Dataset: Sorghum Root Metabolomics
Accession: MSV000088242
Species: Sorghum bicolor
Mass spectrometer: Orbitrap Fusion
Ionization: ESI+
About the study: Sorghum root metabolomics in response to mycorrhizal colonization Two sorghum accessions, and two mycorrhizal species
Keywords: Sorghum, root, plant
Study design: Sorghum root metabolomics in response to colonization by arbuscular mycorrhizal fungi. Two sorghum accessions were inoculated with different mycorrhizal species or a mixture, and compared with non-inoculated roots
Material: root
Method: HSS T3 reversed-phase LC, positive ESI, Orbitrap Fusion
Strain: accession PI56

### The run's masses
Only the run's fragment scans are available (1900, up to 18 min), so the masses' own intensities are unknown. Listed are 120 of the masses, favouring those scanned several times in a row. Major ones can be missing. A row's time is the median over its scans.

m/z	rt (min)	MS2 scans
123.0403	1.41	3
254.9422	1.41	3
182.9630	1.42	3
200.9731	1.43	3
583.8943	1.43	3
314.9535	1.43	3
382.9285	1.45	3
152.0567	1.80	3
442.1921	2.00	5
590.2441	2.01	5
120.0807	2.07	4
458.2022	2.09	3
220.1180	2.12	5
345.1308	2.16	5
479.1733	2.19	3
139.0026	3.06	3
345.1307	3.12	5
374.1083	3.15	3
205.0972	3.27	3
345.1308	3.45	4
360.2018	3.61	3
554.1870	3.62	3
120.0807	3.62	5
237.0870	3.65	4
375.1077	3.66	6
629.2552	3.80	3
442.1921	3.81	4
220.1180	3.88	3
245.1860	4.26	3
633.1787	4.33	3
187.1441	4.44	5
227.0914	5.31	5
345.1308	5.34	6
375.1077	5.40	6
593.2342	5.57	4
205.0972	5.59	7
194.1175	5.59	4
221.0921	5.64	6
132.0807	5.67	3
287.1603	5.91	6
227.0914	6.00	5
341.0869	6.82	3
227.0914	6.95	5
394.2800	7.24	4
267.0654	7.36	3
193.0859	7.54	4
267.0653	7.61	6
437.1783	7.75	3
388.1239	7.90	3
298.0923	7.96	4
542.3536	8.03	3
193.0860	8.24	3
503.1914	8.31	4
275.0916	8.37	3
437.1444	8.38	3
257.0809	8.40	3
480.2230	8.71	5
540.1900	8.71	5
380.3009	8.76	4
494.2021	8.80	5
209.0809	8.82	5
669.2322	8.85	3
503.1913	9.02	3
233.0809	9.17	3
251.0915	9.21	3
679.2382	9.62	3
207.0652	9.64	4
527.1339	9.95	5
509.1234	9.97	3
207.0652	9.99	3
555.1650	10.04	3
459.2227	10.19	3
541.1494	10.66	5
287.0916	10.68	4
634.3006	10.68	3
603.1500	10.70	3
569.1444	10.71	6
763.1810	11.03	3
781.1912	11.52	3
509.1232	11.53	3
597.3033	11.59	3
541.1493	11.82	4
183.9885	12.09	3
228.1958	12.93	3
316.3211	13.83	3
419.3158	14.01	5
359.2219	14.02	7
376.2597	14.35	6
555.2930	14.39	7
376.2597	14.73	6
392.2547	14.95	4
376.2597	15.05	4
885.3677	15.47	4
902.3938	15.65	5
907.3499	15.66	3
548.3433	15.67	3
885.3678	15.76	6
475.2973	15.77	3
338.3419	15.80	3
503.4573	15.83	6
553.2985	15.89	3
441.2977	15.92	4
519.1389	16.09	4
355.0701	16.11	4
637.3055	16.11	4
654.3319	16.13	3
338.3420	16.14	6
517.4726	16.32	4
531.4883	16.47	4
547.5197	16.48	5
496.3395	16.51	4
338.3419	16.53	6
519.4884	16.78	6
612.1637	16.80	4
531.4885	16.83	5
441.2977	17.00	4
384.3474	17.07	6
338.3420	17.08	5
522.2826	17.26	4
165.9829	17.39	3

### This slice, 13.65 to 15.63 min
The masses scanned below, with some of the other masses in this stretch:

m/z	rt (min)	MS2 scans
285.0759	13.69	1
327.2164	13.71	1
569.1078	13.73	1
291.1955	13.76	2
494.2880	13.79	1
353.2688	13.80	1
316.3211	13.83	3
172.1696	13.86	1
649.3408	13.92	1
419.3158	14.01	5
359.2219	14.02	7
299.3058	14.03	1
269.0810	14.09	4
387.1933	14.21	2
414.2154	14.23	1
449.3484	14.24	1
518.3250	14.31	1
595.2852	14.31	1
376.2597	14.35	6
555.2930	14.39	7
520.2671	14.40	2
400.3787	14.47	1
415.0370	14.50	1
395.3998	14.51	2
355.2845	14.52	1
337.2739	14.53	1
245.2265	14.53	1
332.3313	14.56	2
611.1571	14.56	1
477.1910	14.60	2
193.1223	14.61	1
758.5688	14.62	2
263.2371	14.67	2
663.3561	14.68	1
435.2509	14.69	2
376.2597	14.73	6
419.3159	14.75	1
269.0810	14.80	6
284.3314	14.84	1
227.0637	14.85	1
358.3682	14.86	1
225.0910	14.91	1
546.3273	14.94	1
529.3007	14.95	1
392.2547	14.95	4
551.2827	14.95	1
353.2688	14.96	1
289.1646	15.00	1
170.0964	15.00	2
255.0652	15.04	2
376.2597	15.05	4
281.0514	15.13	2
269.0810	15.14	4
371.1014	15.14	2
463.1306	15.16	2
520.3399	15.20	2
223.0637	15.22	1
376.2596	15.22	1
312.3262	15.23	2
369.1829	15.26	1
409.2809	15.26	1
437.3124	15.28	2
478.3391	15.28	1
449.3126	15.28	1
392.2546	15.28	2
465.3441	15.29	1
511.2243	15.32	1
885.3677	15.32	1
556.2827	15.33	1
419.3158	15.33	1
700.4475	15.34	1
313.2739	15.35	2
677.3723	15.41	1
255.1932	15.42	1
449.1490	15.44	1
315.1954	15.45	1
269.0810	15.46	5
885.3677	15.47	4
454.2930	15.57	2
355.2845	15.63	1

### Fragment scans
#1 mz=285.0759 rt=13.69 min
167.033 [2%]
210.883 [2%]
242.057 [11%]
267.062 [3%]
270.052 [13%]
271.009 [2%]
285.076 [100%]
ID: [M+H]+ of C16H12O5; a weak lead is Acacetin, COc1ccc(-c2cc(=O)c3c(O)cc(O)cc3o2)cc1 or something close to it.
Peaks:
- 167.033 = C8H7O4+
- 242.057 = C14H10O4+•
- 270.052 = C15H10O5+•
- 285.076 = C16H13O5+ precursor
Structure candidates for C16H12O5 [M+H]+, most likely first:
- Acacetin, COc1ccc(-c2cc(=O)c3c(O)cc(O)cc3o2)cc1: 0.21
- Genkwanin, COc1cc(O)c2c(=O)cc(-c3ccc(O)cc3)oc2c1: 0.08
- none of these: 0.71

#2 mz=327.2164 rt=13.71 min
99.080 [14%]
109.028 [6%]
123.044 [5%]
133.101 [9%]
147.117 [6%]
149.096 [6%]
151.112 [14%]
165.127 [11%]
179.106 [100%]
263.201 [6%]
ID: Likely formula C18H30O5 ([M+H]+, ion C18H31O5+).
Peaks:
- 99.080 = C6H11O+
- 109.028 = C6H5O2+
- 123.044 = C7H7O2+
- 133.101 = C10H13+
- 147.117 = C11H15+
- 149.096 = C10H13O+
- 151.112 = C10H15O+
- 165.127 = C11H17O+
- 179.106 = C11H15O2+
- 263.201 = C17H27O2+ (CH2O2 + H2O lost)

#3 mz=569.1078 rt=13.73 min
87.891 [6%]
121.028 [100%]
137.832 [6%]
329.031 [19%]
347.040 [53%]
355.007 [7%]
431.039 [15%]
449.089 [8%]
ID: Ion formula probably C31H21O11+.
Peaks:
- 121.028 = C7H5O2+
- 347.040 = C16H11O9+
Structure candidates for C31H20O11 [M+H]+, most likely first:
- COc1cc(O)c2c(=O)cc(-c3cc(O)c(O)c(-c4c(O)cc(O)c5c(=O)cc(-c6ccc(O)cc6)oc45)c3)oc2c1: 0.13
- none of these: 0.87

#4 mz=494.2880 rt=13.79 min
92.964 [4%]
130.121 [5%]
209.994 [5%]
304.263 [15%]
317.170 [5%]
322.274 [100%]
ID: Ion formula probably C23H45NO8P+. Another ion of the same compound would help confirm this.

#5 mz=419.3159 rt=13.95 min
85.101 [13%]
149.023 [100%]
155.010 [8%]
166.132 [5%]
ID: Likely formula C26H42O4 ([M+H]+, ion C26H43O4+).
Peaks:
- 85.101 = C6H13+
- 149.023 = C8H5O3+

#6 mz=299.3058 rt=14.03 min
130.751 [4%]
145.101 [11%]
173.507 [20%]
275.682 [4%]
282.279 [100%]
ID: [M+H]+ of C18H38N2O; a weak lead is N-(4-aminobutyl)tetradecanamide, CCCCCCCCCCCCCC(=O)NCCCCN or something close to it.
Peaks:
- 282.279 = C18H36NO+ (NH3 lost)

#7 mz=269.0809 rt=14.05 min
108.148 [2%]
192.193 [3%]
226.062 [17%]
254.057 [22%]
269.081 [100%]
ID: Likely formula C16H12O4 ([M+H]+, ion C16H13O4+).
Peaks:
- 226.062 = C14H10O3+•
- 254.057 = C15H10O4+•
- 269.081 = C16H13O4+ precursor
Structure candidates for C16H12O4 [M+H]+, most likely first:
- Trigraecum, COc1cc2c(=O)cc(-c3ccccc3)oc2cc1O: 0.07
- Tectochrysin, COc1cc(O)c2c(=O)cc(-c3ccccc3)oc2c1: 0.07
- 2-(5-hydroxy-2-methoxyphenyl)chromen-4-one, COc1ccc(O)cc1-c1cc(=O)c2ccccc2o1: 0.05
- none of these: 0.81

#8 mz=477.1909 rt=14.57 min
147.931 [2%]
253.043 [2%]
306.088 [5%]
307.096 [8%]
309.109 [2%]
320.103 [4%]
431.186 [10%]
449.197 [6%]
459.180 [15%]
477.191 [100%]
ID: Formula candidates: C29H25N4O3+ 0.14.

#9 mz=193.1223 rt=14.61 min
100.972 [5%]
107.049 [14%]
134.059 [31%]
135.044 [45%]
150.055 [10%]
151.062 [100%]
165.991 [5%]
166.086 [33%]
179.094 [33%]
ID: Ion formula C12H17O2+; adduct and structure open. Some main peaks are unassigned, so the spectrum may be mixed.

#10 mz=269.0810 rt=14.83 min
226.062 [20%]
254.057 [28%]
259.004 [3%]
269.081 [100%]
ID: Likely formula C16H12O4 ([M+H]+, ion C16H13O4+).
Peaks:
- 226.062 = C14H10O3+•
- 254.057 = C15H10O4+•
- 269.081 = C16H13O4+ precursor
Structure candidates for C16H12O4 [M+H]+, most likely first:
- Tectochrysin, COc1cc(O)c2c(=O)cc(-c3ccccc3)oc2c1: 0.27
- none of these: 0.73

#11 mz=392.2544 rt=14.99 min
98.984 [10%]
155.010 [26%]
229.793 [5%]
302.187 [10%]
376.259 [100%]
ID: Formula candidates: C21H34N3O4+ 0.19.

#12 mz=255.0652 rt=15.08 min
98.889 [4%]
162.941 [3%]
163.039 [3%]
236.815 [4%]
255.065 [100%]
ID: Ion formula probably C15H11O4+.

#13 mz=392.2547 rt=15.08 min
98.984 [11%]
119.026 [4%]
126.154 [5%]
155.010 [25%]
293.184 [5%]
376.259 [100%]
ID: Ion formula C21H34N3O4+; adduct and structure open. A better scan would help confirm this.

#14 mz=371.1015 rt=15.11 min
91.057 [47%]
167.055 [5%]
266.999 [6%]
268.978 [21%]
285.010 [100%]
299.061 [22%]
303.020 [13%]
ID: Reads as siloxane background ion.

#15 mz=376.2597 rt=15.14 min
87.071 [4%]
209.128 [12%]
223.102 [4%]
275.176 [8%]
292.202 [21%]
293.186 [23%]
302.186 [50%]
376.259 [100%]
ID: Likely CC(C)(C)C(=O)Nc1cc(NC(=O)C(C)(C)C)cc(NC(=O)C(C)(C)C)c1 (C21H33N3O3, [M+H]+).
Peaks:
- 209.128 = C11H17N2O2+
- 292.202 = C18H28O3+•
- 293.186 = C16H25N2O3+ (C5H9N lost)
- 302.186 = C17H24N3O2+ (C4H10O lost)
- 376.259 = C21H34N3O3+ precursor
Structure candidates for C21H33N3O3 [M+H]+, most likely first:
- CC(C)(C)C(=O)Nc1cc(NC(=O)C(C)(C)C)cc(NC(=O)C(C)(C)C)c1: 0.75
- none of these: 0.25

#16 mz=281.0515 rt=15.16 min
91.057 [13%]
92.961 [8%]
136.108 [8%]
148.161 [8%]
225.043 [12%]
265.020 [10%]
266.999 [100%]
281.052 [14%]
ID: Reads as siloxane background ion.

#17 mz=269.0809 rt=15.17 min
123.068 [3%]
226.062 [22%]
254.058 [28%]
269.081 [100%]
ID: Likely formula C16H12O4 ([M+H]+, ion C16H13O4+).
Peaks:
- 226.062 = C14H10O3+•
- 254.058 = C15H10O4+•
- 269.081 = C16H13O4+ precursor
Structure candidates for C16H12O4 [M+H]+, most likely first:
- Tectochrysin, COc1cc(O)c2c(=O)cc(-c3ccccc3)oc2c1: 0.27
- none of these: 0.73

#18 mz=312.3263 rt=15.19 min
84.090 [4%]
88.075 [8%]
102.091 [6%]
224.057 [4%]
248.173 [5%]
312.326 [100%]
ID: Likely formula C20H41NO ([M+H]+, ion C20H42NO+).
Peaks:
- 88.075 = C4H10NO+
- 102.091 = C5H12NO+
- 312.326 = C20H42NO+ precursor
Structure candidates for C20H41NO [M+H]+, most likely first:
- 4-hexadecylmorpholine, CCCCCCCCCCCCCCCCN1CCOCC1: 0.42
- Icosanamide, CCCCCCCCCCCCCCCCCCCC(N)=O: 0.14
- none of these: 0.44

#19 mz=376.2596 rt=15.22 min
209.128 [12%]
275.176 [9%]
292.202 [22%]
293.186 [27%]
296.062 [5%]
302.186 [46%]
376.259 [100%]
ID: Likely CC(C)(C)C(=O)Nc1cc(NC(=O)C(C)(C)C)cc(NC(=O)C(C)(C)C)c1 (C21H33N3O3, [M+H]+).
Peaks:
- 209.128 = C11H17N2O2+
- 292.202 = C18H28O3+•
- 293.186 = C16H25N2O3+ (C5H9N lost)
- 302.186 = C17H24N3O2+ (C4H10O lost)
- 376.259 = C21H34N3O3+ precursor
Structure candidates for C21H33N3O3 [M+H]+, most likely first:
- CC(C)(C)C(=O)Nc1cc(NC(=O)C(C)(C)C)cc(NC(=O)C(C)(C)C)c1: 0.75
- none of these: 0.25

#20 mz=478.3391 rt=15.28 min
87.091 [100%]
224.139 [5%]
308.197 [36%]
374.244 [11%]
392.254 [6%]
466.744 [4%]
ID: By mass alone: 87.091 C4H11N2+. Formula candidates: C25H44N5O4+ 0.46.

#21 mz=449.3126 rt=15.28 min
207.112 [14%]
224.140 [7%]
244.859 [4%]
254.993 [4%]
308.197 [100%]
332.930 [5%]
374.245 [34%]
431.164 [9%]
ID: Formula candidates: C24H41N4O4+ 0.37.

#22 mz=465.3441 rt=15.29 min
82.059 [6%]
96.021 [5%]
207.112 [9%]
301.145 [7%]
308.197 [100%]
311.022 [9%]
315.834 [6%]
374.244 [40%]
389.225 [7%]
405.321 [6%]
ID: Formula candidates: C25H45N4O4+ 0.21.

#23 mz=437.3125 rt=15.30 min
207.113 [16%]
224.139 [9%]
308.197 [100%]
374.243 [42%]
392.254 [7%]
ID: Formula candidates: C23H41N4O4+ 0.77. Top candidate: [M+H]+ of C23H40N4O4. Under C23H41N4O4+: assigned ions: 392.254 C21H34N3O4+, 374.243 C21H32N3O3+, 308.197 C16H26N3O3+, 224.139 C11H18N3O2+, 207.113 C11H15N2O2+.

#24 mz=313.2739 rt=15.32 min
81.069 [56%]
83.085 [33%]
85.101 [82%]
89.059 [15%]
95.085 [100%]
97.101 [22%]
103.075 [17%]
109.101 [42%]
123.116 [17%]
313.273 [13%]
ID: Ion formula C19H37O3+; adduct and structure open.
Peaks:
- 81.069 = C6H9+
- 83.085 = C6H11+
- 85.101 = C6H13+
- 95.085 = C7H11+
- 97.101 = C7H13+
- 103.075 = C5H11O2+
- 109.101 = C8H13+
- 123.116 = C9H15+
- 313.273 = C19H37O3+ precursor

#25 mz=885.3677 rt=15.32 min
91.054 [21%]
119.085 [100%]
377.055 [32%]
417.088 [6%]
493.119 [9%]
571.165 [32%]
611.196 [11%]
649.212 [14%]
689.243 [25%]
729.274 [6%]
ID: Tentatively CC(C)(c1ccccc1)c1ccc(OP2(=O)OCC3(CO2)COP(=O)(Oc2ccc(C(C)(C)c4ccccc4)cc2C(C)(C)c2ccccc2)OC3)c(C(C)(C)c2ccccc2)c1 (C53H58O8P2, [M+H]+).
Peaks:
- 91.054 = C7H7+
- 119.085 = C9H11+
- 417.088 = C24H18O5P+
- 493.119 = C30H22O5P+
- 571.165 = C36H28O5P+
- 611.196 = C39H32O5P+
- 649.212 = C42H34O5P+
- 689.243 = C45H38O5P+
- 729.274 = C41H47O8P2+
Structure candidates for C53H58O8P2 [M+H]+, most likely first:
- CC(C)(c1ccccc1)c1ccc(OP2(=O)OCC3(CO2)COP(=O)(Oc2ccc(C(C)(C)c4ccccc4)cc2C(C)(C)c2ccccc2)OC3)c(C(C)(C)c2ccccc2)c1: 0.57
- none of these: 0.43

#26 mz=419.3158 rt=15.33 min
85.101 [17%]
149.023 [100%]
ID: Likely formula C26H42O4 ([M+H]+, ion C26H43O4+).
Peaks:
- 85.101 = C6H13+
- 149.023 = C8H5O3+

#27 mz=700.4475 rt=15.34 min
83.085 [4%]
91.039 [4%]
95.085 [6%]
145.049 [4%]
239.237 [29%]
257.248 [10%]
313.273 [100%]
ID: Ion formula probably C33H66NO14+.
Peaks:
- 83.085 = C6H11+
- 91.039 = C3H7O3+
- 95.085 = C7H11+
- 145.049 = C6H9O4+
- 239.237 = C16H31O+
- 313.273 = C19H37O3+

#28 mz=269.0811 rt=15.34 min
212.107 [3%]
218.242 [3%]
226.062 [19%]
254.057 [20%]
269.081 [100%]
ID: Likely formula C16H12O4 ([M+H]+, ion C16H13O4+).
Peaks:
- 226.062 = C14H10O3+•
- 254.057 = C15H10O4+•
- 269.081 = C16H13O4+ precursor
Structure candidates for C16H12O4 [M+H]+, most likely first:
- Trigraecum, COc1cc2c(=O)cc(-c3ccccc3)oc2cc1O: 0.08
- 4'-Hydroxy-3'-Methoxyflavone, COc1cc(-c2cc(=O)c3ccccc3o2)ccc1O: 0.05
- 5-Hydroxy-4'-methoxyflavone, COc1ccc(-c2cc(=O)c3c(O)cccc3o2)cc1: 0.04
- Tectochrysin, COc1cc(O)c2c(=O)cc(-c3ccccc3)oc2c1: 0.03
- none of these: 0.80

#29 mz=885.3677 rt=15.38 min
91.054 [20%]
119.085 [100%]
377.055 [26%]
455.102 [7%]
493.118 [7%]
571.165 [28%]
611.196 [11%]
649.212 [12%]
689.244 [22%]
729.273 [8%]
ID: Tentatively CC(C)(c1ccccc1)c1ccc(OP2(=O)OCC3(CO2)COP(=O)(Oc2ccc(C(C)(C)c4ccccc4)cc2C(C)(C)c2ccccc2)OC3)c(C(C)(C)c2ccccc2)c1 (C53H58O8P2, [M+H]+).
Peaks:
- 91.054 = C7H7+
- 119.085 = C9H11+
- 377.055 = C14H19O8P2+
- 493.118 = C30H22O5P+
- 571.165 = C36H28O5P+
- 649.212 = C42H34O5P+
- 689.244 = C45H38O5P+
- 729.273 = C41H47O8P2+
Structure candidates for C53H58O8P2 [M+H]+, most likely first:
- CC(C)(c1ccccc1)c1ccc(OP2(=O)OCC3(CO2)COP(=O)(Oc2ccc(C(C)(C)c4ccccc4)cc2C(C)(C)c2ccccc2)OC3)c(C(C)(C)c2ccccc2)c1: 0.58
- none of these: 0.42

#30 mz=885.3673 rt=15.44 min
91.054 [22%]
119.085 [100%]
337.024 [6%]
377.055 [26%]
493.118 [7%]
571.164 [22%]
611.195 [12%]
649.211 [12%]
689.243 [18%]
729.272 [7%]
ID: Tentatively CC(C)(c1ccccc1)c1ccc(OP2(=O)OCC3(CO2)COP(=O)(Oc2ccc(C(C)(C)c4ccccc4)cc2C(C)(C)c2ccccc2)OC3)c(C(C)(C)c2ccccc2)c1 (C53H58O8P2, [M+H]+).
Peaks:
- 91.054 = C7H7+
- 119.085 = C9H11+
- 337.024 = C11H15O8P2+
- 493.118 = C30H22O5P+
- 689.243 = C45H38O5P+
- 729.272 = C41H47O8P2+
Structure candidates for C53H58O8P2 [M+H]+, most likely first:
- CC(C)(c1ccccc1)c1ccc(OP2(=O)OCC3(CO2)COP(=O)(Oc2ccc(C(C)(C)c4ccccc4)cc2C(C)(C)c2ccccc2)OC3)c(C(C)(C)c2ccccc2)c1: 0.58
- none of these: 0.42

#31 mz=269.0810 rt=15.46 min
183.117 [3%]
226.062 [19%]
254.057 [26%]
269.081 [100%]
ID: Likely formula C16H12O4 ([M+H]+, ion C16H13O4+).
Peaks:
- 226.062 = C14H10O3+•
- 254.057 = C15H10O4+•
- 269.081 = C16H13O4+ precursor
Structure candidates for C16H12O4 [M+H]+, most likely first:
- Tectochrysin, COc1cc(O)c2c(=O)cc(-c3ccccc3)oc2c1: 0.27
- none of these: 0.73

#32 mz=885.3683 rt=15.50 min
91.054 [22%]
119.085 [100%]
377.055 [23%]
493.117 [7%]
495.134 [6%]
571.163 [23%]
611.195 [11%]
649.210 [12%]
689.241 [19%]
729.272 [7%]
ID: Tentatively CC(C)(c1ccccc1)c1ccc(OP2(=O)OCC3(CO2)COP(=O)(Oc2ccc(C(C)(C)c4ccccc4)cc2C(C)(C)c2ccccc2)OC3)c(C(C)(C)c2ccccc2)c1 (C53H58O8P2, [M+H]+).
Peaks:
- 91.054 = C7H7+
- 119.085 = C9H11+
- 377.055 = C14H19O8P2+
- 495.134 = C30H24O5P+
- 571.163 = C29H33O8P2+
- 729.272 = C41H47O8P2+
Structure candidates for C53H58O8P2 [M+H]+, most likely first:
- CC(C)(c1ccccc1)c1ccc(OP2(=O)OCC3(CO2)COP(=O)(Oc2ccc(C(C)(C)c4ccccc4)cc2C(C)(C)c2ccccc2)OC3)c(C(C)(C)c2ccccc2)c1: 0.58
- none of these: 0.42

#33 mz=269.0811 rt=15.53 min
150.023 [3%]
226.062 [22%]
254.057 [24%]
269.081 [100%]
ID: Likely formula C16H12O4 ([M+H]+, ion C16H13O4+).
Peaks:
- 226.062 = C14H10O3+•
- 254.057 = C15H10O4+•
- 269.081 = C16H13O4+ precursor
Structure candidates for C16H12O4 [M+H]+, most likely first:
- Tectochrysin, COc1cc(O)c2c(=O)cc(-c3ccccc3)oc2c1: 0.27
- none of these: 0.73

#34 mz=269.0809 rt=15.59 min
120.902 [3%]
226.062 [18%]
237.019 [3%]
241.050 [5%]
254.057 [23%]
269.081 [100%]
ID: Likely formula C16H12O4 ([M+H]+, ion C16H13O4+).
Peaks:
- 226.062 = C14H10O3+•
- 241.050 = C14H9O4+ (C2H4 lost)
- 254.057 = C15H10O4+•
- 269.081 = C16H13O4+ precursor
Structure candidates for C16H12O4 [M+H]+, most likely first:
- 2-(5-hydroxy-2-methoxyphenyl)chromen-4-one, COc1ccc(O)cc1-c1cc(=O)c2ccccc2o1: 0.06
- Tectochrysin, COc1cc(O)c2c(=O)cc(-c3ccccc3)oc2c1: 0.04
- none of these: 0.90

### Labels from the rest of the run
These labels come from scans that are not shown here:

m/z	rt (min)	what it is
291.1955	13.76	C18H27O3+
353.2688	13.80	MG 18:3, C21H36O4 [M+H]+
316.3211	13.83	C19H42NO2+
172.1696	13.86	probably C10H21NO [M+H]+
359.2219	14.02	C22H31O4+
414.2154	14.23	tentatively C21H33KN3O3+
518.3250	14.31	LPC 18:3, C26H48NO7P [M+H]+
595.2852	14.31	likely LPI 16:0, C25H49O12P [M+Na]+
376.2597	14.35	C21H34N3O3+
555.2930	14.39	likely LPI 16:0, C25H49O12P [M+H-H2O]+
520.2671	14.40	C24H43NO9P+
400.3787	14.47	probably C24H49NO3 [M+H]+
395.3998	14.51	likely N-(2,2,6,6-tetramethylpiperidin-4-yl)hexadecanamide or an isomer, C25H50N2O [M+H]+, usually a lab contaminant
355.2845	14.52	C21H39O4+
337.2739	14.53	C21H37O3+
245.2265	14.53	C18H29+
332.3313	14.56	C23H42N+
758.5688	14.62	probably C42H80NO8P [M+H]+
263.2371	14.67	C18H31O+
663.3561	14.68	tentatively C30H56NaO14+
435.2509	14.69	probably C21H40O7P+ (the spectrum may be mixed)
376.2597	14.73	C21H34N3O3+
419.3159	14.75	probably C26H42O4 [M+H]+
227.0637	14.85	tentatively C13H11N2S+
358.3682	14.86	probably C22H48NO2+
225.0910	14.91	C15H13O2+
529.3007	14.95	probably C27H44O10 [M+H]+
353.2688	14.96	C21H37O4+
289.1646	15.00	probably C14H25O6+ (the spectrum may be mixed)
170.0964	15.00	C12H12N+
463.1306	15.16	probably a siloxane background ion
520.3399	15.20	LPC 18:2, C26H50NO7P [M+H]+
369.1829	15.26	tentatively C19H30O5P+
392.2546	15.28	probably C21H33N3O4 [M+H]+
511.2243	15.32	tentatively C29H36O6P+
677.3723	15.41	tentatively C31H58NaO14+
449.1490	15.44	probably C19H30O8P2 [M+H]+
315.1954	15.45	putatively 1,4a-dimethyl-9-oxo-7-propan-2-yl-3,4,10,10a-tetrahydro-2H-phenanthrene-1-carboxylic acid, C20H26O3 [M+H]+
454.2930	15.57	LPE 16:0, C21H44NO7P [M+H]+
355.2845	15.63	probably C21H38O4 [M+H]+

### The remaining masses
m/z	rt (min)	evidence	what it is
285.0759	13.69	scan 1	tentatively Acacetin or an isomer, C16H12O5 [M+H]+
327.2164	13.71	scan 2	probably C18H30O5 [M+H]+
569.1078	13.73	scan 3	tentatively C31H21O11+
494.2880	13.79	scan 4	tentatively C23H45NO8P+
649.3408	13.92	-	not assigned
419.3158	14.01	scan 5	probably C26H42O4 [M+H]+
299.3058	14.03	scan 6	tentatively N-(4-aminobutyl)tetradecanamide or an isomer, C18H38N2O [M+H]+
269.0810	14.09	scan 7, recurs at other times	probably C16H12O4 [M+H]+ (perhaps background, or a peak's tail)
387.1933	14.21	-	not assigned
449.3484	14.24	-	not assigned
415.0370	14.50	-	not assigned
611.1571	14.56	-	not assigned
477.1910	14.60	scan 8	not assigned
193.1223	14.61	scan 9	probably C12H17O2+ (the spectrum may be mixed)
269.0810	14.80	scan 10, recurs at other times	probably C16H12O4 [M+H]+ (perhaps background, or a peak's tail)
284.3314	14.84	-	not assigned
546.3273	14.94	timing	probably [M+NH4]+ of the molecule that gives 529.3007 (C27H44O10)
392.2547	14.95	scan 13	probably C21H34N3O4+
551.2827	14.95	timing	probably [M+Na]+ of the molecule that gives 529.3007 (C27H44O10)
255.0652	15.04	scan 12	tentatively C15H11O4+
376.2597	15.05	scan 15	likely CC(C)(C)C(=O)Nc1cc(NC(=O)C(C)(C)C)cc(NC(=O)C(C)(C)C)c1, C21H33N3O3 [M+H]+, usually a lab contaminant
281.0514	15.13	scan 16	probably a siloxane background ion
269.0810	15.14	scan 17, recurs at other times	probably C16H12O4 [M+H]+ (perhaps background, or a peak's tail)
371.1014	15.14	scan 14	probably a siloxane background ion
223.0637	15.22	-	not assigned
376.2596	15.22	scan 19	likely CC(C)(C)C(=O)Nc1cc(NC(=O)C(C)(C)C)cc(NC(=O)C(C)(C)C)c1, C21H33N3O3 [M+H]+, usually a lab contaminant
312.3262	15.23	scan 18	probably C20H41NO [M+H]+
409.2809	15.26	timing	probably [M+NH4]+ of the molecule that gives 392.2546 (C21H33N3O4)
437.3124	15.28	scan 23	not assigned
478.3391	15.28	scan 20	not assigned
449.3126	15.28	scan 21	not assigned
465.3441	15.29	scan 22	not assigned
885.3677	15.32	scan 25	tentatively CC(C)(c1ccccc1)c1ccc(OP2(=O)OCC3(CO2)COP(=O)(Oc2ccc(C(C)(C)c4ccccc4)cc2C(C)(C)c2ccccc2)OC3)c(C(C)(C)c2ccccc2)c1, C53H58O8P2 [M+H]+, usually a lab contaminant
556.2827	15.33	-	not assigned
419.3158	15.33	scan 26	probably C26H42O4 [M+H]+
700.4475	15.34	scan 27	tentatively C33H66NO14+
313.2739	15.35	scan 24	C19H37O3+
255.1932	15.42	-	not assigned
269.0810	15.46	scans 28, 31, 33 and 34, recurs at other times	probably C16H12O4 [M+H]+ (perhaps background, or a peak's tail)
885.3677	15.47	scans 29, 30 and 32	tentatively CC(C)(c1ccccc1)c1ccc(OP2(=O)OCC3(CO2)COP(=O)(Oc2ccc(C(C)(C)c4ccccc4)cc2C(C)(C)c2ccccc2)OC3)c(C(C)(C)c2ccccc2)c1, C53H58O8P2 [M+H]+, usually a lab contaminant

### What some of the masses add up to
- At 14.95 min, 3 masses probably come from one molecule, C27H44O10: 529.3007 [M+H]+, 551.2827 [M+Na]+ and 546.3273 [M+NH4]+.
- At 15.28 min, 2 masses probably come from one molecule, C21H33N3O4: 392.2546 [M+H]+ and 409.2809 [M+NH4]+.